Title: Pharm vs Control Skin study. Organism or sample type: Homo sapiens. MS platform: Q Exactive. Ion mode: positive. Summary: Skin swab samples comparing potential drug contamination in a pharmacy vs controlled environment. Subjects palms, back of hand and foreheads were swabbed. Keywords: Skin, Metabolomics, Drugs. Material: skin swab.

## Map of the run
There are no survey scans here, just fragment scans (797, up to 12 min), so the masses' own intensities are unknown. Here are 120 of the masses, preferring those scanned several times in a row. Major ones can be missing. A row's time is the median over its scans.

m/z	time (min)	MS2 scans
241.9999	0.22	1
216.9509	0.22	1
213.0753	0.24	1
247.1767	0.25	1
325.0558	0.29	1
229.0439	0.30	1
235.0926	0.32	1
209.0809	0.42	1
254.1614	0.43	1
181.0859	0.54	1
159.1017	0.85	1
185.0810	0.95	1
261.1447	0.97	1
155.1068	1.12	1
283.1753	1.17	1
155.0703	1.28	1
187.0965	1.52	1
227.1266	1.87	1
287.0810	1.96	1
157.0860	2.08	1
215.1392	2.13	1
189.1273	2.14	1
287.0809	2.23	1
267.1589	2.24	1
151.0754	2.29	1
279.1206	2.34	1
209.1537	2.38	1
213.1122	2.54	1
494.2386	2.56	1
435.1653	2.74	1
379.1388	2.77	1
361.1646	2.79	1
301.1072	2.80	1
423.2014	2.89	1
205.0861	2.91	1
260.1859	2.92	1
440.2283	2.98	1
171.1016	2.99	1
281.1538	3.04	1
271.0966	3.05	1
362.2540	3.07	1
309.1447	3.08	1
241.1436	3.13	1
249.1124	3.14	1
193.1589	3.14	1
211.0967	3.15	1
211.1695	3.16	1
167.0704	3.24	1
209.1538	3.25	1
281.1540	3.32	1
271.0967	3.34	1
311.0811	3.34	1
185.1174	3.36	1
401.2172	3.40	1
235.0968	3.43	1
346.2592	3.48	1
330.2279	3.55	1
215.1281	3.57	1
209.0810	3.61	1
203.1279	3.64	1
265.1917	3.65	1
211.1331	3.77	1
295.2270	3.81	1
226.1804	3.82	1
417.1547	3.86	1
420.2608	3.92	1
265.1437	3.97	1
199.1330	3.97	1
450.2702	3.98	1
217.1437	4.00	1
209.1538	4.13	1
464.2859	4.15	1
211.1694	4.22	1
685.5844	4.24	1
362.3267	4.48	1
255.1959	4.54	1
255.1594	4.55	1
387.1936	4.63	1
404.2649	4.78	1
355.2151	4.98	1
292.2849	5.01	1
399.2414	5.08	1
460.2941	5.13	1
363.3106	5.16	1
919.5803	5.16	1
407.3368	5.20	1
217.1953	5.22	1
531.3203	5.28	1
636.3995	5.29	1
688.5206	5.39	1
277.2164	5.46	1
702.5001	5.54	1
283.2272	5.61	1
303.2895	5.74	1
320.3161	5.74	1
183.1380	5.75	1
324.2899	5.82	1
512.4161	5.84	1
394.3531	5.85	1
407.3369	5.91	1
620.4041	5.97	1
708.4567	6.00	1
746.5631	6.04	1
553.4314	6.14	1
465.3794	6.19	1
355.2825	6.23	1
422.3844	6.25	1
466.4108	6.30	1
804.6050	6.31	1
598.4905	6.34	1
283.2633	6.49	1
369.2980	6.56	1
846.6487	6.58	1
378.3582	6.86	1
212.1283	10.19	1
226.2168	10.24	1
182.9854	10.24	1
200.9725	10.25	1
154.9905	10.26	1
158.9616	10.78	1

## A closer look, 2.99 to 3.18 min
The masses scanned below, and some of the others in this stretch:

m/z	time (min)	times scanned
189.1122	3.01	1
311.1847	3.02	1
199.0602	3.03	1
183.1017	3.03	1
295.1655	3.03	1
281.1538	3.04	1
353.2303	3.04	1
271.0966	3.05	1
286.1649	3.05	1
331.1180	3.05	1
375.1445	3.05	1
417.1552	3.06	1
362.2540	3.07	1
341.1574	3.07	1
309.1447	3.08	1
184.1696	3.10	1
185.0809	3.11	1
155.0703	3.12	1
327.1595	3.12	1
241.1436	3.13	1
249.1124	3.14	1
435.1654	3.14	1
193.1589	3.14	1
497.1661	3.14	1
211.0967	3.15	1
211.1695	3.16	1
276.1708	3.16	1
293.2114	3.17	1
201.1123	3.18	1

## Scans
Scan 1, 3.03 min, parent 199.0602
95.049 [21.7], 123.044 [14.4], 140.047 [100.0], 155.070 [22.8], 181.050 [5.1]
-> [M+H]+, C9H10O5, COc1cc(C(=O)O)cc(OC)c1O, Syringic acid [level 2].
Assigned peaks:
95.049: C6H7O+
123.044: C7H7O2+
140.047: C7H8O3+•
155.070: C8H11O3+
181.050: C9H9O4+

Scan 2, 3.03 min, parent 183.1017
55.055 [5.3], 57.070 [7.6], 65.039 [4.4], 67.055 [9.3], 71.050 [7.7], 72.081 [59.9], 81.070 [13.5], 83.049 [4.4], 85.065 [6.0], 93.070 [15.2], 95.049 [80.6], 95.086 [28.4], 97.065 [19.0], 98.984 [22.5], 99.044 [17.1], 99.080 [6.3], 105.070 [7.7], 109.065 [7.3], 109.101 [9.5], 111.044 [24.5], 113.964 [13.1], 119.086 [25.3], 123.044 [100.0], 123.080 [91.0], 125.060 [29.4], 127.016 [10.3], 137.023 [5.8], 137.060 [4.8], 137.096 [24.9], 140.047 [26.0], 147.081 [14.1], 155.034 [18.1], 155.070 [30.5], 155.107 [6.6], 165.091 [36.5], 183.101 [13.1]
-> Likely formula C10H14O3 ([M+H]+, ion C10H15O3+).
Assigned peaks:
55.055: C4H7+
57.070: C4H9+
65.039: C5H5+
67.055: C5H7+
71.050: C4H7O+
81.070: C6H9+
83.049: C5H7O+
85.065: C5H9O+
93.070: C7H9+
95.049: C6H7O+
95.086: C7H11+
97.065: C6H9O+
99.044: C5H7O2+
99.080: C6H11O+
105.070: C8H9+
109.065: C7H9O+
109.101: C8H13+
111.044: C6H7O2+
119.086: C9H11+
123.044: C7H7O2+
123.080: C8H11O+
125.060: C7H9O2+
137.060: C8H9O2+
137.096: C9H13O+
140.047: C7H8O3+•
147.081: C10H11O+
155.070: C8H11O3+
155.107: C9H15O2+
165.091: C10H13O2+
183.101: C10H15O3+ (precursor)
Possible structures for C10H14O3 [M+H]+ (probability):
Ramulosin, CC1CC2CCCC(O)=C2C(=O)O1 0.09
Xylariolide F, Cc1oc(=O)ccc1CCC(C)O 0.05
something else 0.86

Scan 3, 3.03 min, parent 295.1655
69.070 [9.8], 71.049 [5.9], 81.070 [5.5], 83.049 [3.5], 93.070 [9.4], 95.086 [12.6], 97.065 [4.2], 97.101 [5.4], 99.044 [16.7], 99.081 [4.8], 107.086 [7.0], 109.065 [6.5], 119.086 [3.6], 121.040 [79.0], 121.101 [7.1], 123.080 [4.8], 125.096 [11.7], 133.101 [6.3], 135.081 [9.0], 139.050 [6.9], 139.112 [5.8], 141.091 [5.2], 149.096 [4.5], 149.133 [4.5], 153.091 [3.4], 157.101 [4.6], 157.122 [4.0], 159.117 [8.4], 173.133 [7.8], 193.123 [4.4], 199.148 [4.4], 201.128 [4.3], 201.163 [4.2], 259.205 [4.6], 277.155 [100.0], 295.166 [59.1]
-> Likely formula C15H22N2O4 ([M+H]+, ion C15H23N2O4+).
Assigned peaks:
69.070: C5H9+
71.049: C4H7O+
81.070: C6H9+
93.070: C7H9+
95.086: C7H11+
97.065: C6H9O+
97.101: C7H13+
99.044: C5H7O2+
99.081: C6H11O+
107.086: C8H11+
109.065: C7H9O+
121.040: C6H5N2O+
121.101: C9H13+
123.080: C8H11O+
125.096: C8H13O+
133.101: C10H13+
135.081: C9H11O+
139.050: C6H7N2O2+
139.112: C9H15O+
141.091: C8H13O2+
149.096: C10H13O+
149.133: C11H17+
157.101: C12H13+
159.117: C12H15+
173.133: C13H17+
193.123: C12H17O2+
201.128: C14H17O+
277.155: C15H21N2O3+
295.166: C15H23N2O4+ (precursor)

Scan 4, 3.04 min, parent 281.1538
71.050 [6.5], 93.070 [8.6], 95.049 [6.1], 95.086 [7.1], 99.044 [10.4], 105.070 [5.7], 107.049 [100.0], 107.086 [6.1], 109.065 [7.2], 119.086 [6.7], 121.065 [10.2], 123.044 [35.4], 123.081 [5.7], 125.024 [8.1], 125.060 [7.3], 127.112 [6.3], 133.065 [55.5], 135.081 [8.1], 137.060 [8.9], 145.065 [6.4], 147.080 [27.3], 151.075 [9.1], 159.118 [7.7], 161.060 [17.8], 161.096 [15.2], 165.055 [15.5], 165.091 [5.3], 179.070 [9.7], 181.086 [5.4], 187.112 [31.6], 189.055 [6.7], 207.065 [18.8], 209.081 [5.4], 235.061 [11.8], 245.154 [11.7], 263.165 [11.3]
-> Best ion formula, uncertain: C19H21O2+.
Assigned peaks:
71.050: C4H7O+
93.070: C7H9+
95.049: C6H7O+
95.086: C7H11+
99.044: C5H7O2+
105.070: C8H9+
107.049: C7H7O+
107.086: C8H11+
109.065: C7H9O+
119.086: C9H11+
121.065: C8H9O+
123.044: C7H7O2+
123.081: C8H11O+
125.060: C7H9O2+
127.112: C8H15O+
133.065: C9H9O+
135.081: C9H11O+
137.060: C8H9O2+
145.065: C10H9O+
147.080: C10H11O+
151.075: C9H11O2+
159.118: C12H15+
161.060: C10H9O2+
161.096: C11H13O+
165.091: C10H13O2+
187.112: C13H15O+

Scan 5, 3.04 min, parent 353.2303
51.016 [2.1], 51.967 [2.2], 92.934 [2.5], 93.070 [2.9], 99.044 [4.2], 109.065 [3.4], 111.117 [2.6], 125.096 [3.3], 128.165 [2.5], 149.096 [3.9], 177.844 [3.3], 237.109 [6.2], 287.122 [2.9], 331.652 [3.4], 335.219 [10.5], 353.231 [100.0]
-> Likely formula C18H34O5 ([M+Na]+, ion C18H34NaO5+). A better scan would help confirm this.
Assigned peaks:
93.070: C7H9+
99.044: C5H7O2+
109.065: C7H9O+
111.117: C8H15+
125.096: C8H13O+
149.096: C10H13O+
237.109: C11H18NaO4+
335.219: C18H32NaO4+
353.231: C18H34NaO5+ (precursor)

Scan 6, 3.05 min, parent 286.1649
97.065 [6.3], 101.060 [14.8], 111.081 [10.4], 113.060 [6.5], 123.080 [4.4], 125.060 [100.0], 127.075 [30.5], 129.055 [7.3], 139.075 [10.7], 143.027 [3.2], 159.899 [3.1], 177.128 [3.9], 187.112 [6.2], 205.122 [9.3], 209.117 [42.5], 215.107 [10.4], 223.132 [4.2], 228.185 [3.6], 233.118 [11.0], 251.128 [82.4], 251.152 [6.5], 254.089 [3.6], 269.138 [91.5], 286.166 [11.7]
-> Likely formula C14H20O5 ([M+NH4]+, ion C14H24NO5+).
Assigned peaks:
97.065: C6H9O+
101.060: C5H9O2+
111.081: C7H11O+
113.060: C6H9O2+
123.080: C8H11O+
125.060: C7H9O2+
127.075: C7H11O2+
129.055: C6H9O3+
139.075: C8H11O2+
187.112: C13H15O+
205.122: C13H17O2+
209.117: C12H17O3+
215.107: C14H15O2+
223.132: C13H19O3+
233.118: C14H17O3+
251.128: C14H19O4+
269.138: C14H21O5+
286.166: C14H24NO5+ (precursor)
Possible structures for C14H20O5 [M+NH4]+ (probability):
CC1(C2CCC(C3(C)CCC(=O)O3)O2)CCC(=O)O1 0.47
something else 0.53

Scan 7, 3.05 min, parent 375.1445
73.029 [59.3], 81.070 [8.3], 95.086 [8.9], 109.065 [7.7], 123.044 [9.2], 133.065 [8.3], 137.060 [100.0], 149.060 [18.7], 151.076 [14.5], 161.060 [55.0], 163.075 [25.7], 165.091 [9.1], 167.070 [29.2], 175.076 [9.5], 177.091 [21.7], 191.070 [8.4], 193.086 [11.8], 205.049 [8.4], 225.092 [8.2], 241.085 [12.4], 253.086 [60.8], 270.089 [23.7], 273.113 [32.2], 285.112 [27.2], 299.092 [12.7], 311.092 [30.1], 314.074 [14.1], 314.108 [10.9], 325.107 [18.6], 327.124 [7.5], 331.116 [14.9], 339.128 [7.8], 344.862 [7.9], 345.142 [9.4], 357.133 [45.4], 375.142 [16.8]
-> [M+H]+ of C20H22O7; a weak lead is COc1cc(C2Oc3c(OC)cc(C(=O)CCO)cc3C2CO)ccc1O or something close to it.
Assigned peaks:
73.029: C3H5O2+
81.070: C6H9+
95.086: C7H11+
109.065: C7H9O+
123.044: C7H7O2+
133.065: C9H9O+
137.060: C8H9O2+
149.060: C9H9O2+
151.076: C9H11O2+
161.060: C10H9O2+
163.075: C10H11O2+
165.091: C10H13O2+
167.070: C9H11O3+
175.076: C11H11O2+
177.091: C11H13O2+
191.070: C11H11O3+
193.086: C11H13O3+
205.049: C11H9O4+
225.092: C15H13O2+
253.086: C16H13O3+
270.089: C16H14O4+•
273.113: C16H17O4+
285.112: C17H17O4+
299.092: C17H15O5+
311.092: C18H15O5+
325.107: C19H17O5+
327.124: C19H19O5+
357.133: C20H21O6+
375.142: C20H23O7+ (precursor)
Possible structures for C20H22O7 [M+H]+ (probability):
COc1cc(C2Oc3c(OC)cc(C(=O)CCO)cc3C2CO)ccc1O 0.36
something else 0.64

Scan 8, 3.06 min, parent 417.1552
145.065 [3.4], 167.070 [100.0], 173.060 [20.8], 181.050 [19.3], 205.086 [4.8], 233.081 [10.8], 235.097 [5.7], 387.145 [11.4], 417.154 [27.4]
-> Composition C22H25O8+; not identified further.
Assigned peaks:
167.070: C9H11O3+
173.060: C11H9O2+
181.050: C9H9O4+
205.086: C12H13O3+
233.081: C13H13O4+
235.097: C13H15O4+
387.145: C21H23O7+
417.154: C22H25O8+ (precursor)
Possible structures for C22H26O9 [M+H-H2O]+ (probability):
Ciwujiatone, COc1cc(C(=O)C2COC(c3cc(OC)c(O)c(OC)c3)C2CO)cc(OC)c1O 0.34
something else 0.66

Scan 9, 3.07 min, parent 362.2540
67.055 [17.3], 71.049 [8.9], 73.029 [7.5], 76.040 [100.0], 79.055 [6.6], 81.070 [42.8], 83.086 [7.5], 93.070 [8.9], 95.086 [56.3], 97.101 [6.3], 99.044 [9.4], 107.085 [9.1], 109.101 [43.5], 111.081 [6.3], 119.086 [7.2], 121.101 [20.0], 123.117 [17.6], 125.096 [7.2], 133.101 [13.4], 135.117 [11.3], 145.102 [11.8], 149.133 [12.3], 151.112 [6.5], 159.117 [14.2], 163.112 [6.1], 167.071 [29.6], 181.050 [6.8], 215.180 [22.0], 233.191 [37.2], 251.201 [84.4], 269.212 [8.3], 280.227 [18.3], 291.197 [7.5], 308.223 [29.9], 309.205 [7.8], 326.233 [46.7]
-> Likely formula C18H35NO6 ([M+H]+, ion C18H36NO6+). Likely class: Carboxylic acids and derivatives.
Assigned peaks:
67.055: C5H7+
71.049: C4H7O+
73.029: C3H5O2+
76.040: C2H6NO2+
79.055: C6H7+
81.070: C6H9+
83.086: C6H11+
93.070: C7H9+
95.086: C7H11+
97.101: C7H13+
99.044: C5H7O2+
107.085: C8H11+
109.101: C8H13+
111.081: C7H11O+
119.086: C9H11+
121.101: C9H13+
123.117: C9H15+
125.096: C8H13O+
133.101: C10H13+
135.117: C10H15+
145.102: C11H13+
149.133: C11H17+
151.112: C10H15O+
159.117: C12H15+
163.112: C11H15O+
167.071: C9H11O3+
181.050: C9H9O4+
215.180: C16H23+
233.191: C16H25O+
251.201: C16H27O2+
269.212: C16H29O3+
280.227: C17H30NO2+
291.197: C18H27O3+
308.223: C18H30NO3+
326.233: C18H32NO4+
Possible structures for C18H35NO6 [M+H]+ (probability):
O=C(O)CNC(=O)CCCCCCCC(O)C(O)CCCCCCO (in silico) 0.16
something else 0.84

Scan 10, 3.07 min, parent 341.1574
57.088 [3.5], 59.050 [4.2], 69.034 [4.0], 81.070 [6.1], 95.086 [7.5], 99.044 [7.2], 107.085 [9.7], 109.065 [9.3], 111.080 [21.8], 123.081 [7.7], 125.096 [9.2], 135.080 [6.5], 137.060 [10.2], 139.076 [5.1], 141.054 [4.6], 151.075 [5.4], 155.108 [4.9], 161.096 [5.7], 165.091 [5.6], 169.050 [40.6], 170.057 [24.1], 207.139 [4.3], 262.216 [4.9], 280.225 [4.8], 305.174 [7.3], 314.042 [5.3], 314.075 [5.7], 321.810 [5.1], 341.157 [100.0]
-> Best ion formula, uncertain: C15H26NaO7+. This ion alone may not settle the call.
Assigned peaks:
59.050: C3H7O+
69.034: C4H5O+
81.070: C6H9+
95.086: C7H11+
99.044: C5H7O2+
107.085: C8H11+
109.065: C7H9O+
111.080: C7H11O+
123.081: C8H11O+
125.096: C8H13O+
135.080: C9H11O+
137.060: C8H9O2+
139.076: C8H11O2+
141.054: C7H9O3+
151.075: C9H11O2+
155.108: C9H15O2+
161.096: C11H13O+
165.091: C10H13O2+
169.050: C8H9O4+
170.057: C8H10O4+•
207.139: C13H19O2+
341.157: C15H26NaO7+ (precursor)

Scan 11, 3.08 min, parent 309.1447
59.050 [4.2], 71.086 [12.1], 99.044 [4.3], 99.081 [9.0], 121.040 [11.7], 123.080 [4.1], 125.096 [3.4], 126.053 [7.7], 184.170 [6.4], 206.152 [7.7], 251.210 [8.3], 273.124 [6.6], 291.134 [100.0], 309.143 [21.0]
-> Likely formula C15H20N2O5 ([M+H]+, ion C15H21N2O5+).
Assigned peaks:
59.050: C3H7O+
71.086: C5H11+
99.044: C5H7O2+
99.081: C6H11O+
121.040: C6H5N2O+
123.080: C8H11O+
273.124: C15H17N2O3+
291.134: C15H19N2O4+
309.143: C15H21N2O5+ (precursor)

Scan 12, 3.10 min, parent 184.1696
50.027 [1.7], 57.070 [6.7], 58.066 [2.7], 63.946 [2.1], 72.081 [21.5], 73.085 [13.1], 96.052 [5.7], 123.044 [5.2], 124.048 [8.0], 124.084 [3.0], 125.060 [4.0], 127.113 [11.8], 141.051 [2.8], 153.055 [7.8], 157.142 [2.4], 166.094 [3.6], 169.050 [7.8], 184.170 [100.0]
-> Likely formula C11H21NO ([M+H]+, ion C11H22NO+).

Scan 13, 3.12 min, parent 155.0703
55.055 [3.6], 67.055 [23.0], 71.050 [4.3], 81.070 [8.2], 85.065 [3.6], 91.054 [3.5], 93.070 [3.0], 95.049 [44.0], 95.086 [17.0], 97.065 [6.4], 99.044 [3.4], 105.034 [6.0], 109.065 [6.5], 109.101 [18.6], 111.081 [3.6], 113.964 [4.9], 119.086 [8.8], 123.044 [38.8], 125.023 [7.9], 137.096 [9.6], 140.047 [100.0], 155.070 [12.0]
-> Likely formula C8H10O3 ([M+H]+, ion C8H11O3+). Likely class: Phenols.
Assigned peaks:
67.055: C5H7+
71.050: C4H7O+
81.070: C6H9+
95.049: C6H7O+
97.065: C6H9O+
105.034: C7H5O+
109.065: C7H9O+
123.044: C7H7O2+
125.023: C6H5O3+
140.047: C7H8O3+•
155.070: C8H11O3+ (precursor)
Possible structures for C8H10O3 [M+H]+ (probability):
Syringol, COc1cccc(OC)c1O 0.49
2,5-Dimethoxyphenol, COc1ccc(OC)c(O)c1 0.05
something else 0.46

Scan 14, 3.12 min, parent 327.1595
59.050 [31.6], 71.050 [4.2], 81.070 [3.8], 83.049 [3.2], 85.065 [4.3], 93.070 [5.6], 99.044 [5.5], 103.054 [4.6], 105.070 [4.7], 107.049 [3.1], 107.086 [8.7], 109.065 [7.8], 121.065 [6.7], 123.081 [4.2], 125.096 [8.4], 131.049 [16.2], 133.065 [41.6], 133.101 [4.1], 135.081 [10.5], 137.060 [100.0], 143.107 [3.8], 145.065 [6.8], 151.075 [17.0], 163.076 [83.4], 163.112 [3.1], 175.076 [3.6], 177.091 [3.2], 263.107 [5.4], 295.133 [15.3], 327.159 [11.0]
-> Composition C20H23O4+; not identified further.
Assigned peaks:
59.050: C3H7O+
71.050: C4H7O+
85.065: C5H9O+
93.070: C7H9+
99.044: C5H7O2+
103.054: C8H7+
105.070: C8H9+
107.086: C8H11+
109.065: C7H9O+
121.065: C8H9O+
123.081: C8H11O+
125.096: C8H13O+
131.049: C9H7O+
133.065: C9H9O+
133.101: C10H13+
135.081: C9H11O+
137.060: C8H9O2+
145.065: C10H9O+
151.075: C9H11O2+
163.076: C10H11O2+
263.107: C18H15O2+
295.133: C19H19O3+
327.159: C20H23O4+ (precursor)

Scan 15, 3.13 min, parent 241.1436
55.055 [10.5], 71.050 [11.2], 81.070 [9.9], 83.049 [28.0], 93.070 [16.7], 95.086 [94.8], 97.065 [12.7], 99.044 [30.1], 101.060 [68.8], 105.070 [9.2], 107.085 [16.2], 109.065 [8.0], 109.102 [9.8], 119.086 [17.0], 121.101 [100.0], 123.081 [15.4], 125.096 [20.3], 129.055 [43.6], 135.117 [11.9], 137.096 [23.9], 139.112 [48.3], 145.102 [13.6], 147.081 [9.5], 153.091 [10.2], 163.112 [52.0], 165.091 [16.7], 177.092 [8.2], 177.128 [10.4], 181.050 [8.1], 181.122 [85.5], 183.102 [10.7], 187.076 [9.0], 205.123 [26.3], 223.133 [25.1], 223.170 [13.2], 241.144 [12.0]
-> Composition C13H21O4+; not identified further.
Assigned peaks:
55.055: C4H7+
71.050: C4H7O+
81.070: C6H9+
83.049: C5H7O+
93.070: C7H9+
95.086: C7H11+
97.065: C6H9O+
99.044: C5H7O2+
101.060: C5H9O2+
105.070: C8H9+
107.085: C8H11+
109.065: C7H9O+
109.102: C8H13+
119.086: C9H11+
121.101: C9H13+
123.081: C8H11O+
125.096: C8H13O+
129.055: C6H9O3+
135.117: C10H15+
137.096: C9H13O+
139.112: C9H15O+
145.102: C11H13+
147.081: C10H11O+
153.091: C9H13O2+
163.112: C11H15O+
165.091: C10H13O2+
177.092: C11H13O2+
177.128: C12H17O+
181.122: C11H17O2+
183.102: C10H15O3+
205.123: C13H17O2+
223.133: C13H19O3+
241.144: C13H21O4+ (precursor)

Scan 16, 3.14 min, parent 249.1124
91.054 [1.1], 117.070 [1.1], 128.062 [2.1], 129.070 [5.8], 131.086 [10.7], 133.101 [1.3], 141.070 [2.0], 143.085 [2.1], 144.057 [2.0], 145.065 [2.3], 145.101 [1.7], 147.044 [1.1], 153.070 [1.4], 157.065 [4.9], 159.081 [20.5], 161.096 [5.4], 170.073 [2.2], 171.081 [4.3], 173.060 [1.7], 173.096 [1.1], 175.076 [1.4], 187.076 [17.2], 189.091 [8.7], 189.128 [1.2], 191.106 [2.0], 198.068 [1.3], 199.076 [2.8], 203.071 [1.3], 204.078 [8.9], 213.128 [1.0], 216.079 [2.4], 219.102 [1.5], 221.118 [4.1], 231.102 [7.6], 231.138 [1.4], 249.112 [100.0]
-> Composition C14H17O4+; not identified further.
Assigned peaks:
91.054: C7H7+
117.070: C9H9+
128.062: C10H8+•
129.070: C10H9+
131.086: C10H11+
133.101: C10H13+
141.070: C11H9+
143.085: C11H11+
145.065: C10H9O+
145.101: C11H13+
147.044: C9H7O2+
153.070: C12H9+
157.065: C11H9O+
159.081: C11H11O+
161.096: C11H13O+
170.073: C12H10O+•
171.081: C12H11O+
173.060: C11H9O2+
173.096: C12H13O+
175.076: C11H11O2+
187.076: C12H11O2+
189.091: C12H13O2+
191.106: C12H15O2+
199.076: C13H11O2+
203.071: C12H11O3+
204.078: C12H12O3+•
216.079: C13H12O3+•
219.102: C13H15O3+
221.118: C13H17O3+
231.102: C14H15O3+
249.112: C14H17O4+ (precursor)

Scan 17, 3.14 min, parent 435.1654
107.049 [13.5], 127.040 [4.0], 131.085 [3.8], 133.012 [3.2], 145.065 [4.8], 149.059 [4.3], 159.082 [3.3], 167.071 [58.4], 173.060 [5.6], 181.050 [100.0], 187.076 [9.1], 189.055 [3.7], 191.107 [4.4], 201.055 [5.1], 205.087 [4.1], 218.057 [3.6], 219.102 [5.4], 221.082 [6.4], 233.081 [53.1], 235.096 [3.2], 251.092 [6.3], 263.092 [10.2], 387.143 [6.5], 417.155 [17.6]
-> Likely formula C22H26O9 ([M+H]+, ion C22H27O9+).
Assigned peaks:
107.049: C7H7O+
145.065: C10H9O+
149.059: C9H9O2+
167.071: C9H11O3+
173.060: C11H9O2+
181.050: C9H9O4+
187.076: C12H11O2+
191.107: C12H15O2+
201.055: C12H9O3+
205.087: C12H13O3+
219.102: C13H15O3+
221.082: C12H13O4+
233.081: C13H13O4+
251.092: C13H15O5+
263.092: C14H15O5+
387.143: C21H23O7+
417.155: C22H25O8+
Possible structures for C22H26O9 [M+H]+ (probability):
Ciwujiatone, COc1cc(C(=O)C2COC(c3cc(OC)c(O)c(OC)c3)C2CO)cc(OC)c1O 0.45
something else 0.55

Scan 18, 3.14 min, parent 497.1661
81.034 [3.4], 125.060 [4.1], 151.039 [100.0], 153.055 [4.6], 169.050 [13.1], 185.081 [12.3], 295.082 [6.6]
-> Composition C23H29O12+; not identified further. Likely class: Tannins.
Assigned peaks:
125.060: C7H9O2+
151.039: C8H7O3+
153.055: C8H9O3+
169.050: C8H9O4+
185.081: C9H13O4+
295.082: C14H15O7+

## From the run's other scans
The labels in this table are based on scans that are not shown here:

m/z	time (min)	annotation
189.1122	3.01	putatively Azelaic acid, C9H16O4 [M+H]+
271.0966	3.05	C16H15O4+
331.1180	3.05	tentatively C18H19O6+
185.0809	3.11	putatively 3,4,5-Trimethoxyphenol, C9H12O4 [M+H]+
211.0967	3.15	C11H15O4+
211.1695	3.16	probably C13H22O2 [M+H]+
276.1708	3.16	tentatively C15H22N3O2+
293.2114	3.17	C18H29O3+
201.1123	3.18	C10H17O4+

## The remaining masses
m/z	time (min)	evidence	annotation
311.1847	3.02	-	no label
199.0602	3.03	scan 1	putatively Syringic acid, C9H10O5 [M+H]+
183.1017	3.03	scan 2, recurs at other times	probably C10H14O3 [M+H]+ (perhaps background, or a peak's tail)
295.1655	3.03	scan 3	probably C15H22N2O4 [M+H]+
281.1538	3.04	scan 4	tentatively C19H21O2+
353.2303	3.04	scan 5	probably C18H34O5 [M+Na]+
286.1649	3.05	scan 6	probably C14H20O5 [M+NH4]+
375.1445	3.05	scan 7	tentatively COc1cc(C2Oc3c(OC)cc(C(=O)CCO)cc3C2CO)ccc1O or an isomer, C20H22O7 [M+H]+
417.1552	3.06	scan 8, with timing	probably [M+H-H2O]+ of the molecule that gives 435.1654 (C22H26O9)
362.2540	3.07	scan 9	probably C18H35NO6 [M+H]+
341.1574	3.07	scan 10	tentatively C15H26NaO7+
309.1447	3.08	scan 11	probably C15H20N2O5 [M+H]+
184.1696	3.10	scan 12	probably C11H21NO [M+H]+
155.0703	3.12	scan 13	probably C8H10O3 [M+H]+
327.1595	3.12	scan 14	C20H23O4+
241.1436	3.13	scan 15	C13H21O4+
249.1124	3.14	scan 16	C14H17O4+
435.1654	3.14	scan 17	probably C22H26O9 [M+H]+
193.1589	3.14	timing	probably [M+H-H2O]+ of the molecule that gives 211.1695 (C13H22O2)
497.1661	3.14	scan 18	C23H29O12+

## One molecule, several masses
- At 3.14 min, 2 masses probably come from one molecule, C22H26O9: 435.1654 [M+H]+ and 417.1552 [M+H-H2O]+.
- At 3.16 min, 2 masses probably come from one molecule, C13H22O2: 211.1695 [M+H]+ and 193.1589 [M+H-H2O]+.